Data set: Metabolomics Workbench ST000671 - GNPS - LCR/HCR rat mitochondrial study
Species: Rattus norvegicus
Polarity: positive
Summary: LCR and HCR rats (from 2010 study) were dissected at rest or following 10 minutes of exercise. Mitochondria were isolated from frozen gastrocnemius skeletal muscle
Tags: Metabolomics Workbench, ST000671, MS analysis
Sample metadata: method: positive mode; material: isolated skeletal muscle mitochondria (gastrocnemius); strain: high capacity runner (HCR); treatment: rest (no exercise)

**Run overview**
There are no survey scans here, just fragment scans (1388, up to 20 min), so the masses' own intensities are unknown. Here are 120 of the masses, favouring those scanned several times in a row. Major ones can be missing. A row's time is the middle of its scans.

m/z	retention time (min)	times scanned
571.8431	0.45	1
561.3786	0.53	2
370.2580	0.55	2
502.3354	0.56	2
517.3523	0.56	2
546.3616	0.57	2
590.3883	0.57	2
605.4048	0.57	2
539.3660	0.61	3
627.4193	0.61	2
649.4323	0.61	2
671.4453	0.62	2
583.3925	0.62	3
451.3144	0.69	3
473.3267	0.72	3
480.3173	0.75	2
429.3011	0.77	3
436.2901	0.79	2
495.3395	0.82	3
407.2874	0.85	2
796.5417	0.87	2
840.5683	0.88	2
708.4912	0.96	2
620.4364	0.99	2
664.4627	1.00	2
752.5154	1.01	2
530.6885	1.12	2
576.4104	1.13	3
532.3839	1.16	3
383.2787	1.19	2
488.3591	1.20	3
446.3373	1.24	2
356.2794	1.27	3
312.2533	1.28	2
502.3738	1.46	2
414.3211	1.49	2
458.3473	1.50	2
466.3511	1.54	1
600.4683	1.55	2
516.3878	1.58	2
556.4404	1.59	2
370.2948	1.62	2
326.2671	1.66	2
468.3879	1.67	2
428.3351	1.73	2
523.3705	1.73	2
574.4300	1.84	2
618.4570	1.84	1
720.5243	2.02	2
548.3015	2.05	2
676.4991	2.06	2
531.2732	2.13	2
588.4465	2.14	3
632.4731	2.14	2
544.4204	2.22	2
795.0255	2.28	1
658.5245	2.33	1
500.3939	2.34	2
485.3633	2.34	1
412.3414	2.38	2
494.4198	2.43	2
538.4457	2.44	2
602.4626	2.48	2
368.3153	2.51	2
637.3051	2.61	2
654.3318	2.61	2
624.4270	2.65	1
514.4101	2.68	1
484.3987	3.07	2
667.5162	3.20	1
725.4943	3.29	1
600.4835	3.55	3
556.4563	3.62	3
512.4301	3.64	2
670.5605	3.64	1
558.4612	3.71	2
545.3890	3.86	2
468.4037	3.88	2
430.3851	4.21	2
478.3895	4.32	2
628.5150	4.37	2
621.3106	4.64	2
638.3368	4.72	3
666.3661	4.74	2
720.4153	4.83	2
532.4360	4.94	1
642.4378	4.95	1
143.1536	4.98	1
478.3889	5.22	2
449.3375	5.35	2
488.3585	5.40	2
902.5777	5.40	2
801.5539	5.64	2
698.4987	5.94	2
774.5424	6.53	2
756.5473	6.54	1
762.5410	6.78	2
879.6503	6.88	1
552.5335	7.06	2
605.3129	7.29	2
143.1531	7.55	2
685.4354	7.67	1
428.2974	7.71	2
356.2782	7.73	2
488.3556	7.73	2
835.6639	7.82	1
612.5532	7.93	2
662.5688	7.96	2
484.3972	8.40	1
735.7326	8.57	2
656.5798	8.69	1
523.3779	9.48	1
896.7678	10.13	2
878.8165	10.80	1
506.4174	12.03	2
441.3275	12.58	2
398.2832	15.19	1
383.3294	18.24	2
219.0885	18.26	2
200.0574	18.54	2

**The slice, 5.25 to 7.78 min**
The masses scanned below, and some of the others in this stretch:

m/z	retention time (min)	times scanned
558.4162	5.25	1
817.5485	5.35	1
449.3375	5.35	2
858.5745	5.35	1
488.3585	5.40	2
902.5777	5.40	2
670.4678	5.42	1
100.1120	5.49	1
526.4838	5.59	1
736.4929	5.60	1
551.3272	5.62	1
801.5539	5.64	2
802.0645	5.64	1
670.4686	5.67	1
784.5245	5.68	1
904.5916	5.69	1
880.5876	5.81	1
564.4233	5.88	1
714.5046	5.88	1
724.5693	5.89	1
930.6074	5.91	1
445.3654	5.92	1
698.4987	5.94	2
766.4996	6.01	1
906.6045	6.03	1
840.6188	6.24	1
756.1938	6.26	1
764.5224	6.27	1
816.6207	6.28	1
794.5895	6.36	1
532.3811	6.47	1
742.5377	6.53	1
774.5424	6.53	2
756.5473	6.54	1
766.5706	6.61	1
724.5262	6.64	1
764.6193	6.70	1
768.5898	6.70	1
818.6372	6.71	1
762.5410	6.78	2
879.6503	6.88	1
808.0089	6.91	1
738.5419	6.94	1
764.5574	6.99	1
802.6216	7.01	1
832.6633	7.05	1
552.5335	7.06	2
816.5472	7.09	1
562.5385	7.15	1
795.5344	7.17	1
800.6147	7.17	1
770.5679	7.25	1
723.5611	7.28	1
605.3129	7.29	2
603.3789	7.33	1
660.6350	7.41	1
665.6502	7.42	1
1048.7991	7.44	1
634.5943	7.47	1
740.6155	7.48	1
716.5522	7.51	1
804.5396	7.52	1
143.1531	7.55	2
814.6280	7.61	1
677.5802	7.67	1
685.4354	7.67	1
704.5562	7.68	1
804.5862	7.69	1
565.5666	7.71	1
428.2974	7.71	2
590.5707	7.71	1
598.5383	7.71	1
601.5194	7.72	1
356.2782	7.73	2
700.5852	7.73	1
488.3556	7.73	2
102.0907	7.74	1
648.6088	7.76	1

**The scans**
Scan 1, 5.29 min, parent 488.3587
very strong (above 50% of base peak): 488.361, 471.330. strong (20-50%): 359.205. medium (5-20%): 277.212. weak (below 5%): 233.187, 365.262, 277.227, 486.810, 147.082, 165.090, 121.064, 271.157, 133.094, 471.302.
Precursor loses NH3 to 471.330. Formula: undetermined. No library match.

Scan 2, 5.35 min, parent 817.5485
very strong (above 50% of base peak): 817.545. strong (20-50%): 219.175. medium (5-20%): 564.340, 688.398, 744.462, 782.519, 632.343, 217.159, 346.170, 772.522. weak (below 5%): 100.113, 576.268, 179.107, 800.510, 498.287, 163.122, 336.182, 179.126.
Likely formula C48H69N3O7 ([M+NH4]+, ion C48H73N4O7+). Estimated probability 0.71. Class: Benzene and substituted derivatives.
Structure candidates for C48H69N3O7 [M+NH4]+, most likely first: CC(C)(C)c1cc(Cn2c(=O)n(Cc3cc(C(C)(C)C)c(O)c(C(C)(C)C)c3)c(=O)n(C(O)c3cc(C(C)(C)C)c(O)c(C(C)(C)C)c3)c2=O)cc(C(C)(C)C)c1O (in silico), p=12%; CC(C)(C)c1cc(Cn2c(=O)n(Cc3cc(C(C)(C)C)c(O)c(C(C)(C)C)c3)c(=O)n(Cc3cc(C(C)(C)C)c(O)c(C(C)(C)CO)c3)c2=O)cc(C(C)(C)C)c1O (in silico), p=4%; not listed, p=84%
Assigned peaks: 817.545 C48H73N4O7+ precursor; 772.522 C47H70N3O6+; 744.462 C44H62N3O7+; 688.398 C40H54N3O7+; 576.268 C32H38N3O7+; 564.340 C33H46N3O5+; 219.175 C15H23O+; 217.159 C15H21O+; 179.107 C11H15O2+; 100.113 C6H14N+

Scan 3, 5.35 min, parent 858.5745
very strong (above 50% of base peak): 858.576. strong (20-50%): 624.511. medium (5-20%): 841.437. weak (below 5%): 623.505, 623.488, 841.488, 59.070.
Best ion formula, uncertain: C50H76N5O7+. Another ion of the same compound would help confirm this. Estimated probability 0.71.

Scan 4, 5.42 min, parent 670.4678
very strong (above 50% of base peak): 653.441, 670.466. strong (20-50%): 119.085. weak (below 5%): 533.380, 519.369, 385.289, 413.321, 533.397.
Likely formula C40H60O7 ([M+NH4]+, ion C40H64NO7+). Estimated probability 0.79.
Assigned peaks: 670.466 C40H64NO7+ precursor; 653.441 C40H61O7+; 119.085 C9H11+

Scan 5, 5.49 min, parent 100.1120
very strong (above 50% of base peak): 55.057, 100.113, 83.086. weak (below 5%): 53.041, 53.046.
The ion is C6H14N+.

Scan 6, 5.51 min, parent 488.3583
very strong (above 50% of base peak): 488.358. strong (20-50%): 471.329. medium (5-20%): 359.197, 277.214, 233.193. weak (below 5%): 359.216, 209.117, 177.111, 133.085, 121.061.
Best ion formula, uncertain: C26H50NO7+. Estimated probability 0.58.
Structure candidates for C26H46O7 [M+NH4]+, most likely first: CC(C)(C)CC(C)(C)c1ccc(OCCOCCOCCOCCOCCOCCO)cc1, p=37%; not listed, p=63%
Assigned peaks: 488.358 C26H50NO7+ precursor; 471.329 C26H47O7+; 209.117 C12H17O3+

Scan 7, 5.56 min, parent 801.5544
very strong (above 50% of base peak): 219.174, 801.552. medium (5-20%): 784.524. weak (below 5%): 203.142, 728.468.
[M+NH4]+ of C48H69N3O6; best candidate, uncertain: Irganox 3114, CC(C)(C)c1cc(Cn2c(=O)n(Cc3cc(C(C)(C)C)c(O)c(C(C)(C)C)c3)c(=O)n(Cc3cc(C(C)(C)C)c(O)c(C(C)(C)C)c3)c2=O)cc(C(C)(C)C)c1O. Estimated probability 0.65.
Structure candidates for C48H69N3O6 [M+NH4]+, most likely first: Irganox 3114, CC(C)(C)c1cc(Cn2c(=O)n(Cc3cc(C(C)(C)C)c(O)c(C(C)(C)C)c3)c(=O)n(Cc3cc(C(C)(C)C)c(O)c(C(C)(C)C)c3)c2=O)cc(C(C)(C)C)c1O, p=65%; not listed, p=35%
Assigned peaks: 801.552 C48H73N4O6+ precursor; 784.524 C48H70N3O6+; 219.174 C15H23O+

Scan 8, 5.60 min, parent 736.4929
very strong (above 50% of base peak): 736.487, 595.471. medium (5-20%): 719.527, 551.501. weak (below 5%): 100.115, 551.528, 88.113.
Fragments are those of a phosphatidylethanolamine. Mass fits PE 36:6, C41H70NO8P, as [M+H]+.
Assigned peaks: 736.487 C41H71NO8P+ precursor; 595.471 C39H63O4+; 551.501 C35H67O4+

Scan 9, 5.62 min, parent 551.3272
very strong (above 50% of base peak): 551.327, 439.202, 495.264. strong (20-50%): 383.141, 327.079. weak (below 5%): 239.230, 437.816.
[M+H]+ of C34H47O4P; best candidate, uncertain: bis(2,4-ditert-butylphenyl) phenyl phosphate, CC(C)(C)c1ccc(OP(=O)(Oc2ccccc2)Oc2ccc(C(C)(C)C)cc2C(C)(C)C)c(C(C)(C)C)c1. Estimated probability 0.55. Class: Organic phosphoric acids and derivatives.
Structure candidates for C34H47O4P [M+H]+, most likely first: bis(2,4-ditert-butylphenyl) phenyl phosphate, CC(C)(C)c1ccc(OP(=O)(Oc2ccccc2)Oc2ccc(C(C)(C)C)cc2C(C)(C)C)c(C(C)(C)C)c1, p=55%; not listed, p=45%
Assigned peaks: 551.327 C34H48O4P+ precursor; 495.264 C30H40O4P+; 439.202 C26H32O4P+; 383.141 C22H24O4P+; 327.079 C18H16O4P+

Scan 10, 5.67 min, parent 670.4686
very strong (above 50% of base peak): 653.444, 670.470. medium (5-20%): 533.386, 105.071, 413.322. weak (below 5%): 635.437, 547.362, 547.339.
[M+NH4]+ of C40H60O7; a weak lead is CCCCCCCCCCCCCCCCCC(=O)OCC(O)C1OC(c2ccc(C)cc2)OC2COC(c3ccc(C)cc3)OC21 or something close to it. Estimated probability 0.59.
Assigned peaks: 670.470 C40H64NO7+ precursor; 653.444 C40H61O7+; 105.071 C8H9+

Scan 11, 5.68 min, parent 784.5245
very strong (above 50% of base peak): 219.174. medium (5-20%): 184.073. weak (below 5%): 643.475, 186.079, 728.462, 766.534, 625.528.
Appears at about the same time as scan 7, and together they fit one molecule, C48H69N3O6, as [M+NH4]+ there and [M+H]+ here. [M+H]+ of C48H69N3O6; best candidate, uncertain: Irganox 3114, CC(C)(C)c1cc(Cn2c(=O)n(Cc3cc(C(C)(C)C)c(O)c(C(C)(C)C)c3)c(=O)n(Cc3cc(C(C)(C)C)c(O)c(C(C)(C)C)c3)c2=O)cc(C(C)(C)C)c1O. Estimated probability 0.59. Class: Benzene and substituted derivatives.
Structure candidates for C48H69N3O6 [M+H]+, most likely first: Irganox 3114, CC(C)(C)c1cc(Cn2c(=O)n(Cc3cc(C(C)(C)C)c(O)c(C(C)(C)C)c3)c(=O)n(Cc3cc(C(C)(C)C)c(O)c(C(C)(C)C)c3)c2=O)cc(C(C)(C)C)c1O, p=59%; CC(C)(C)c1cc(Cn2c(=O)n(Cc3cc(C(C)(C)C)c(O)c(C(C)(C)C)c3)c(=O)n(Cc3ccc(C(C)(C)C)c(O)c3C(C)(C)C)c2=O)cc(C(C)(C)C)c1O, p=3%; not listed, p=38%
Assigned peaks: 219.174 C15H23O+

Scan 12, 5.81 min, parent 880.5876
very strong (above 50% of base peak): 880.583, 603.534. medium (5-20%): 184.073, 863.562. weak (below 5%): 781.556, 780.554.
The ion is C45H87NO13P+. Estimated probability 1.00. Class: Glycerophospholipids.
Assigned peaks: 880.583 C45H87NO13P+ precursor; 863.562 C45H84O13P+; 781.556 C41H82O11P+; 603.534 C39H71O4+; 184.073 C5H15NO4P+

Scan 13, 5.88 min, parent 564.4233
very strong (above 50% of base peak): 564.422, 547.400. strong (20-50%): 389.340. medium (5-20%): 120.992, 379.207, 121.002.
Precursor loses NH3 to 547.400. Ranked ion formulas (unconfirmed): C33H58NO6+, score 0.77. Top candidate: [M+NH4]+ of C33H54O6. If C33H58NO6+: peaks explained: 547.400 C33H55O6+, 389.340 C26H45O2+. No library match.

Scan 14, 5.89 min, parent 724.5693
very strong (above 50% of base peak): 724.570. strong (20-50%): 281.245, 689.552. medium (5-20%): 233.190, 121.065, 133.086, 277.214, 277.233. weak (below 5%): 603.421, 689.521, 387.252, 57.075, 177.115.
Fragments with one fitting formula: 121.065 C8H9O+. Ranked ion formulas (unconfirmed): C40H79NNaO8+, score 0.14. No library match.

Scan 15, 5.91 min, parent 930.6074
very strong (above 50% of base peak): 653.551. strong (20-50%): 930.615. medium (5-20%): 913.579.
Likely formula C49H85O13P ([M+NH4]+, ion C49H89NO13P+). Estimated probability 1.00.
Assigned peaks: 930.615 C49H89NO13P+ precursor; 913.579 C49H86O13P+

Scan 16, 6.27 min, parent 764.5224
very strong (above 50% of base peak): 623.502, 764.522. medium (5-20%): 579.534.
The ion is C43H75NO8P+. Estimated probability 0.98.
Assigned peaks: 764.522 C43H75NO8P+ precursor; 623.502 C41H67O4+; 579.534 C37H71O4+

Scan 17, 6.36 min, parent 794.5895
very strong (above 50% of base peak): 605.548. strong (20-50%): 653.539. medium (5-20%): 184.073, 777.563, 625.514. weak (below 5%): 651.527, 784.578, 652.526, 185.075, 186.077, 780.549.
Level 3: PG 36:1 | C42H81O10P | [M+NH4]+.
Assigned peaks: 777.563 C42H82O10P+; 653.539 C39H73O7+; 605.548 C39H73O4+

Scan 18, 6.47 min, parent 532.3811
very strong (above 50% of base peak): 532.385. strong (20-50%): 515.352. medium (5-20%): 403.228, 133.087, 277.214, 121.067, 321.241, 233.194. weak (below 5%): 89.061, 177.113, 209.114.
Precursor loses NH3 to 515.352. Fragments with one fitting formula: 89.061 C4H9O2+. Formula: undetermined. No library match.

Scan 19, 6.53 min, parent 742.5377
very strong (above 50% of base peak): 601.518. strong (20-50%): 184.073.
The ion is C41H77NO8P+. Estimated probability 0.98.
Assigned peaks: 601.518 C39H69O4+; 184.073 C5H15NO4P+

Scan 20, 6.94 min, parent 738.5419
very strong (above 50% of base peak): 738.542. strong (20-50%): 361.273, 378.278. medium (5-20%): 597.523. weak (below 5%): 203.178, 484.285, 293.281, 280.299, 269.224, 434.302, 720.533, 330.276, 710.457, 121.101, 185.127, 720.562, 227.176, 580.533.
Likely formula C42H76NO7P ([M+H]+, ion C42H77NO7P+). Estimated probability 0.99.
Assigned peaks: 738.542 C42H77NO7P+ precursor; 720.533 C42H75NO6P+; 597.523 C40H69O3+; 484.285 C25H43NO6P+; 434.302 C22H45NO5P+; 361.273 C23H37O3+; 293.281 C20H37O+; 280.299 C19H38N+; 269.224 C20H29+; 203.178 C15H23+

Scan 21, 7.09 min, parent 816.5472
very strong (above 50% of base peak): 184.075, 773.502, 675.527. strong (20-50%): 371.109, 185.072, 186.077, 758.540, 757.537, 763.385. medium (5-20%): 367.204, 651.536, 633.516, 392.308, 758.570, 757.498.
Best ion formula, uncertain: C45H80NNaO8P+. Another ion of the same compound would help confirm this. Estimated probability 0.55.
Assigned peaks: 773.502 C43H75NaO8P+; 758.540 C43H78NNaO6P+; 186.077 C8H12NO4+; 184.075 C12H10NO+

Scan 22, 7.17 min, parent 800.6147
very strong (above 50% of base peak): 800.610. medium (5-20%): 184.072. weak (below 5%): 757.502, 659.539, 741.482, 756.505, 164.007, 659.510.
Best ion formula, uncertain: C45H87NO8P+. Estimated probability 0.86.
Assigned peaks: 800.610 C45H87NO8P+ precursor; 184.072 C5H15NO4P+

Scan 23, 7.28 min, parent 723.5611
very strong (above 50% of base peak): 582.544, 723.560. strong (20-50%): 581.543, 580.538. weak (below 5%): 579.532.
Precursor loses C2H8NO4P to 582.544. Ranked ion formulas (unconfirmed): C38H80N2O8P+, score 0.09. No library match.

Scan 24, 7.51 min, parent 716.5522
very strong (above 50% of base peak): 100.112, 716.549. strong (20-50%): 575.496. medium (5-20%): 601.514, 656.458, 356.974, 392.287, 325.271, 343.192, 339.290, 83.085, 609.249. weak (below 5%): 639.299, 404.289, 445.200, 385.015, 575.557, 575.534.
Fragments with one fitting formula: 100.112 C6H14N+, 83.085 C6H11+. Formula: undetermined. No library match.

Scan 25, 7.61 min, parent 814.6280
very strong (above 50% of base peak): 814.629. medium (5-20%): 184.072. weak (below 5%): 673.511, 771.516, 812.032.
Best ion formula, uncertain: C46H89NO8P+. Estimated probability 0.84.
Assigned peaks: 814.629 C46H89NO8P+ precursor; 673.511 C38H74O7P+

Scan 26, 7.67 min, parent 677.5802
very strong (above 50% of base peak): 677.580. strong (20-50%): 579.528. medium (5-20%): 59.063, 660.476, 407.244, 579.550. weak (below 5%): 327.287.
Best ion formula, uncertain: C41H77N2O5+. Another ion of the same compound would help confirm this. Estimated probability 0.82.
Assigned peaks: 677.580 C41H77N2O5+ precursor; 579.528 C39H67N2O+; 327.287 C20H39O3+

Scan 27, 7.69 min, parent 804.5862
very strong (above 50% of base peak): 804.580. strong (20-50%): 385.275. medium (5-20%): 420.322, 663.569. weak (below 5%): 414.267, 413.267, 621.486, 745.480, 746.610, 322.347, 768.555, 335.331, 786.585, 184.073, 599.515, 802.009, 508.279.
Precursor loses C2H8NO4P to 663.569. Formula: undetermined. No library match. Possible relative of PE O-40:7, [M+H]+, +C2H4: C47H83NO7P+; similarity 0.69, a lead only.

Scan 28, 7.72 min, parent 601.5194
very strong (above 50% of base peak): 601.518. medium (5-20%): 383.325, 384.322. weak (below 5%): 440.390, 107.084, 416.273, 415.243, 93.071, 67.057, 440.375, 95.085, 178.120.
Fragments with one fitting formula: 95.085 C7H11+, 93.071 C7H9+. Formula: undetermined. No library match.

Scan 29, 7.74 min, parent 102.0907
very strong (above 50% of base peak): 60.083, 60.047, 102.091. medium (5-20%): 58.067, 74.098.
Best ion formula, uncertain: C5H12NO+.

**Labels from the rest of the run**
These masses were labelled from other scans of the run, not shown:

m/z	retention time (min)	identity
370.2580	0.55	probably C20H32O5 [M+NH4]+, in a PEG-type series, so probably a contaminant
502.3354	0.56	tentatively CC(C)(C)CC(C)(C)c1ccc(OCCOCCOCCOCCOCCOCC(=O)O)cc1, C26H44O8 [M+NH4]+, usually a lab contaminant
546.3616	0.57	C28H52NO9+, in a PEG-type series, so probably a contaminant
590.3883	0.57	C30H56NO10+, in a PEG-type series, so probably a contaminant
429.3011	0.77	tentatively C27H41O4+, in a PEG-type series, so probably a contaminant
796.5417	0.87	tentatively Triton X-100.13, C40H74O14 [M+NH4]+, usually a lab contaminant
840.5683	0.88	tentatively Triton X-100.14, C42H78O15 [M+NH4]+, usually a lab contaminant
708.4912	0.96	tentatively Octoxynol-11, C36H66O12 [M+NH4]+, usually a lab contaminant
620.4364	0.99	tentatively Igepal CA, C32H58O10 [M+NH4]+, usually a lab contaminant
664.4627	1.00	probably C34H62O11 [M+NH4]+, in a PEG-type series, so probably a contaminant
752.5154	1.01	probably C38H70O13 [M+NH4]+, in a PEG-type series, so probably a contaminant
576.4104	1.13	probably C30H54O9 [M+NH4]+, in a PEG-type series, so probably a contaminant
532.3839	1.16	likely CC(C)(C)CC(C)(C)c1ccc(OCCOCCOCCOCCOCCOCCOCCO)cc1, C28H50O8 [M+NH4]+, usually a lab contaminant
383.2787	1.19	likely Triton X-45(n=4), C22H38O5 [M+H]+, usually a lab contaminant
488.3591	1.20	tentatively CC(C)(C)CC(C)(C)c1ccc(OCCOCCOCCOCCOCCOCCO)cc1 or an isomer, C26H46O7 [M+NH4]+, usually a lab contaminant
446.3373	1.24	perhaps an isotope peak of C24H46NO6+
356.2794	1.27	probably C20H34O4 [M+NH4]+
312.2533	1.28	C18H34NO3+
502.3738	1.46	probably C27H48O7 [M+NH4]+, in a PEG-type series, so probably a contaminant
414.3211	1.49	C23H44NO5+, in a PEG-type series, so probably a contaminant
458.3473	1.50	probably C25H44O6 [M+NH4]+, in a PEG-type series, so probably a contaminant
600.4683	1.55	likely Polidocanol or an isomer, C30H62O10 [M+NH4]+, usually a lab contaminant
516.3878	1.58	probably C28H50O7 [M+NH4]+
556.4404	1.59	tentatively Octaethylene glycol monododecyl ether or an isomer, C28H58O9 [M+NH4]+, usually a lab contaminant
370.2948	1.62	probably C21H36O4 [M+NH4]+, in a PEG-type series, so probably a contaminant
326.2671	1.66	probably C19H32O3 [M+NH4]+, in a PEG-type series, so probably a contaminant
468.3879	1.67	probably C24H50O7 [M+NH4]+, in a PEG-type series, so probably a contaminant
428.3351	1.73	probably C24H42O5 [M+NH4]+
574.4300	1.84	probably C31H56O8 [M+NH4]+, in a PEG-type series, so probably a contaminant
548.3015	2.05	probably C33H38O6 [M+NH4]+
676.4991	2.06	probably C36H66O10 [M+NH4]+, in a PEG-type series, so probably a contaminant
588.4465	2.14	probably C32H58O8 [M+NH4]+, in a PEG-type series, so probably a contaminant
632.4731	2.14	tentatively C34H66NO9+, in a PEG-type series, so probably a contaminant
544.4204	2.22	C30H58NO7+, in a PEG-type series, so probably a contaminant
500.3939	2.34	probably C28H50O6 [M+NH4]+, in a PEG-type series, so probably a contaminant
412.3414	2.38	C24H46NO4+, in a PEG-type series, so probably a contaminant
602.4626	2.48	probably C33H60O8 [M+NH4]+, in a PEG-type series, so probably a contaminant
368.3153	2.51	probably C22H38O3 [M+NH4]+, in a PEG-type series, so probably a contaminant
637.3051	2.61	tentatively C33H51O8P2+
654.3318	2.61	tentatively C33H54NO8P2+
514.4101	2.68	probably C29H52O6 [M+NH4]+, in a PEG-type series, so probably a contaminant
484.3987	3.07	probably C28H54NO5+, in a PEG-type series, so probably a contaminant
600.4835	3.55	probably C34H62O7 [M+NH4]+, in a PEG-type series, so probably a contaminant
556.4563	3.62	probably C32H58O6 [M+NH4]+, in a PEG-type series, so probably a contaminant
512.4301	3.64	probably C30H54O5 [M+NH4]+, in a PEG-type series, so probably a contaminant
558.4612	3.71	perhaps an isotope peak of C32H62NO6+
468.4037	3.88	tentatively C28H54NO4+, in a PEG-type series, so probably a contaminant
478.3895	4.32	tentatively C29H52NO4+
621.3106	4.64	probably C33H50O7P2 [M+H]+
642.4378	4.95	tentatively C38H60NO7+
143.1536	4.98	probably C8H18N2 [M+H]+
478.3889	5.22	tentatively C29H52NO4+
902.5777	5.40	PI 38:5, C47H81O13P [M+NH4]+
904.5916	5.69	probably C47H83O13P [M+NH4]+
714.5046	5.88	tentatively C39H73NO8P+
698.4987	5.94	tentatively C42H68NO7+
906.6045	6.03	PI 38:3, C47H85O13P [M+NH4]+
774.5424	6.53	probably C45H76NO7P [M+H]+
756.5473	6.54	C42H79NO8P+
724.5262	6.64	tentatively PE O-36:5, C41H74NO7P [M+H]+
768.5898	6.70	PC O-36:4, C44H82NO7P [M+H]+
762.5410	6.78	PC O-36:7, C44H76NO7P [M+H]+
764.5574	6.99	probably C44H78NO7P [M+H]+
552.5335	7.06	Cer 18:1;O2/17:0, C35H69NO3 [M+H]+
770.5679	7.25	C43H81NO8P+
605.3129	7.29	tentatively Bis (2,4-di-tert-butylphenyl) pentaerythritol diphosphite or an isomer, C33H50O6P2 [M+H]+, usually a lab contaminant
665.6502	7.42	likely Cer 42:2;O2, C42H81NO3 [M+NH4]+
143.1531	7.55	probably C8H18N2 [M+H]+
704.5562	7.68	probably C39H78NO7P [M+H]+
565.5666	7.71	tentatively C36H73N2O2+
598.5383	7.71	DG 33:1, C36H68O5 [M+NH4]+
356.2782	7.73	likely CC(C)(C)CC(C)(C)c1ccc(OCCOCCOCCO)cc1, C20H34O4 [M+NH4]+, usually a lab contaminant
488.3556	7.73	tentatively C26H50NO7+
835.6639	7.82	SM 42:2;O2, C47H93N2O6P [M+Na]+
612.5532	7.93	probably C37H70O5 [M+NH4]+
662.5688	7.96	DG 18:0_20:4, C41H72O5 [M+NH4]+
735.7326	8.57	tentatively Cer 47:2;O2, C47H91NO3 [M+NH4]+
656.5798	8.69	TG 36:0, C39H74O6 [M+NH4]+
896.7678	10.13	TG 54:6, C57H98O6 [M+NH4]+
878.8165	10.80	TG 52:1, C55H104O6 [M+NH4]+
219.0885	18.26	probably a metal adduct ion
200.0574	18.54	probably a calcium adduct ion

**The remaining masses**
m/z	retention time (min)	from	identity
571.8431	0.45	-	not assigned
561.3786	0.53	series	likely an ethoxylated polymer, one of a series with steps of C2H4O
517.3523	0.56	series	likely an ethoxylated polymer, one of a series with steps of C2H4O
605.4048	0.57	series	likely an ethoxylated polymer, one of a series with steps of C2H4O
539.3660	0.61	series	likely an ethoxylated polymer, one of a series with steps of C2H4O
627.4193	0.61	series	likely an ethoxylated polymer, one of a series with steps of C2H4O
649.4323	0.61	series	likely an ethoxylated polymer, one of a series with steps of C2H4O
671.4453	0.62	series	likely an ethoxylated polymer, one of a series with steps of C2H4O
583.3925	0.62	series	likely an ethoxylated polymer, one of a series with steps of C2H4O
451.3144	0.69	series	likely an ethoxylated polymer, one of a series with steps of C2H4O
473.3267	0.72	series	likely an ethoxylated polymer, one of a series with steps of C2H4O
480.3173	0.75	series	likely an ethoxylated polymer, one of a series with steps of C2H4O
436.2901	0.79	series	likely an ethoxylated polymer, one of a series with steps of C2H4O
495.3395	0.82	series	likely an ethoxylated polymer, one of a series with steps of C2H4O
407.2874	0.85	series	likely an ethoxylated polymer, one of a series with steps of C2H4O
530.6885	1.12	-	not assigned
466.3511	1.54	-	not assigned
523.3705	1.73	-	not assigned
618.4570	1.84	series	likely an ethoxylated polymer, one of a series with steps of C2H4O
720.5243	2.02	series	likely an ethoxylated polymer, one of a series with steps of C2H4O
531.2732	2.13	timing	probably [M+H]+ of the molecule that gives 548.3015 (C33H38O6)
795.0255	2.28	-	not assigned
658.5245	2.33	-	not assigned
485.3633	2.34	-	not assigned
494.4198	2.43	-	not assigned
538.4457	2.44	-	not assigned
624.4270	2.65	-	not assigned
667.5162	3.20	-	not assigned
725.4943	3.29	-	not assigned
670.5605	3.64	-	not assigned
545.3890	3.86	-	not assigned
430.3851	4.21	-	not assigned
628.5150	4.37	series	likely an ethoxylated polymer, one of a series with steps of C2H4O
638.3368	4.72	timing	probably [M+NH4]+ of the molecule that gives 621.3106 (C33H50O7P2)
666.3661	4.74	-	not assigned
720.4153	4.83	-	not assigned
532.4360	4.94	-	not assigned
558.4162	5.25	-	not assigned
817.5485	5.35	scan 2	probably C48H69N3O7 [M+NH4]+
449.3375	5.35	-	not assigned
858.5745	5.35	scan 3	tentatively C50H76N5O7+
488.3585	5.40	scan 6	tentatively C26H50NO7+
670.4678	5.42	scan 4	probably C40H60O7 [M+NH4]+
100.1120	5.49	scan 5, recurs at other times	probably C6H14N+ (perhaps background, or a peak's tail)
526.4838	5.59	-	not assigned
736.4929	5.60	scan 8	PE 36:6, C41H70NO8P [M+H]+
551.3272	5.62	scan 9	tentatively bis(2,4-ditert-butylphenyl) phenyl phosphate, C34H47O4P [M+H]+, usually a lab contaminant
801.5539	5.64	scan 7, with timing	probably [M+NH4]+ of the molecule that gives 784.5245 (tentatively Irganox 3114), usually a lab contaminant
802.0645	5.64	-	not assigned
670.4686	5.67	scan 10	tentatively CCCCCCCCCCCCCCCCCC(=O)OCC(O)C1OC(c2ccc(C)cc2)OC2COC(c3ccc(C)cc3)OC21 or an isomer, C40H60O7 [M+NH4]+, usually a lab contaminant
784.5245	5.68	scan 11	tentatively Irganox 3114, C48H69N3O6 [M+H]+, usually a lab contaminant
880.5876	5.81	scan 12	C45H87NO13P+
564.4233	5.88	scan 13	not assigned
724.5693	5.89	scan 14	not assigned
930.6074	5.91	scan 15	probably C49H85O13P [M+NH4]+
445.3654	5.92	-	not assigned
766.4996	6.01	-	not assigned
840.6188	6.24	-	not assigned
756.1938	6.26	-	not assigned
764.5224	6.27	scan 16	C43H75NO8P+
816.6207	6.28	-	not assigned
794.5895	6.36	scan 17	PG 36:1 or its isomer BMP, C42H81O10P [M+NH4]+
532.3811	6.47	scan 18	not assigned
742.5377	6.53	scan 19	C41H77NO8P+
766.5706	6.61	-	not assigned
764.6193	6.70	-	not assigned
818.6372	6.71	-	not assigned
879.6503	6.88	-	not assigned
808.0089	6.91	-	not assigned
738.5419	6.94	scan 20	probably C42H76NO7P [M+H]+
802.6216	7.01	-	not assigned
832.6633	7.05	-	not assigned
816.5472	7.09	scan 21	tentatively C45H80NNaO8P+
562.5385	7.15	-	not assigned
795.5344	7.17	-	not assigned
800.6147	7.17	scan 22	tentatively C45H87NO8P+
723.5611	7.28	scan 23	not assigned
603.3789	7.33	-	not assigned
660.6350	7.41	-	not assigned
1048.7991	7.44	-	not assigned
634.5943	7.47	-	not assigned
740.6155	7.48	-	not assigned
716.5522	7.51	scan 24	not assigned
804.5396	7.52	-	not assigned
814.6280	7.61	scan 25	tentatively C46H89NO8P+
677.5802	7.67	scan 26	tentatively C41H77N2O5+
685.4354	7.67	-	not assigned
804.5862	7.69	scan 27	not assigned
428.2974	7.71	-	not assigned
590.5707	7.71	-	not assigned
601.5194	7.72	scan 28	not assigned
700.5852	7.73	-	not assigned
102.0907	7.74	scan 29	tentatively C5H12NO+
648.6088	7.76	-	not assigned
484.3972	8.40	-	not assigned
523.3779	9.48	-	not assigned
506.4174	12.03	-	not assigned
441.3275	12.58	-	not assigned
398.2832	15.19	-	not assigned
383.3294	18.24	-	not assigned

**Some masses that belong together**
- At 2.05 min, 2 masses probably come from one molecule, C33H38O6: 548.3015 [M+NH4]+ and 531.2732 [M+H]+.
- At 4.64 min, 2 masses probably come from one molecule, C33H50O7P2: 621.3106 [M+H]+ and 638.3368 [M+NH4]+.
- At 5.68 min, 2 masses probably come from one molecule, tentatively Irganox 3114 (C48H69N3O6), usually a lab contaminant: 784.5245 [M+H]+ and 801.5539 [M+NH4]+.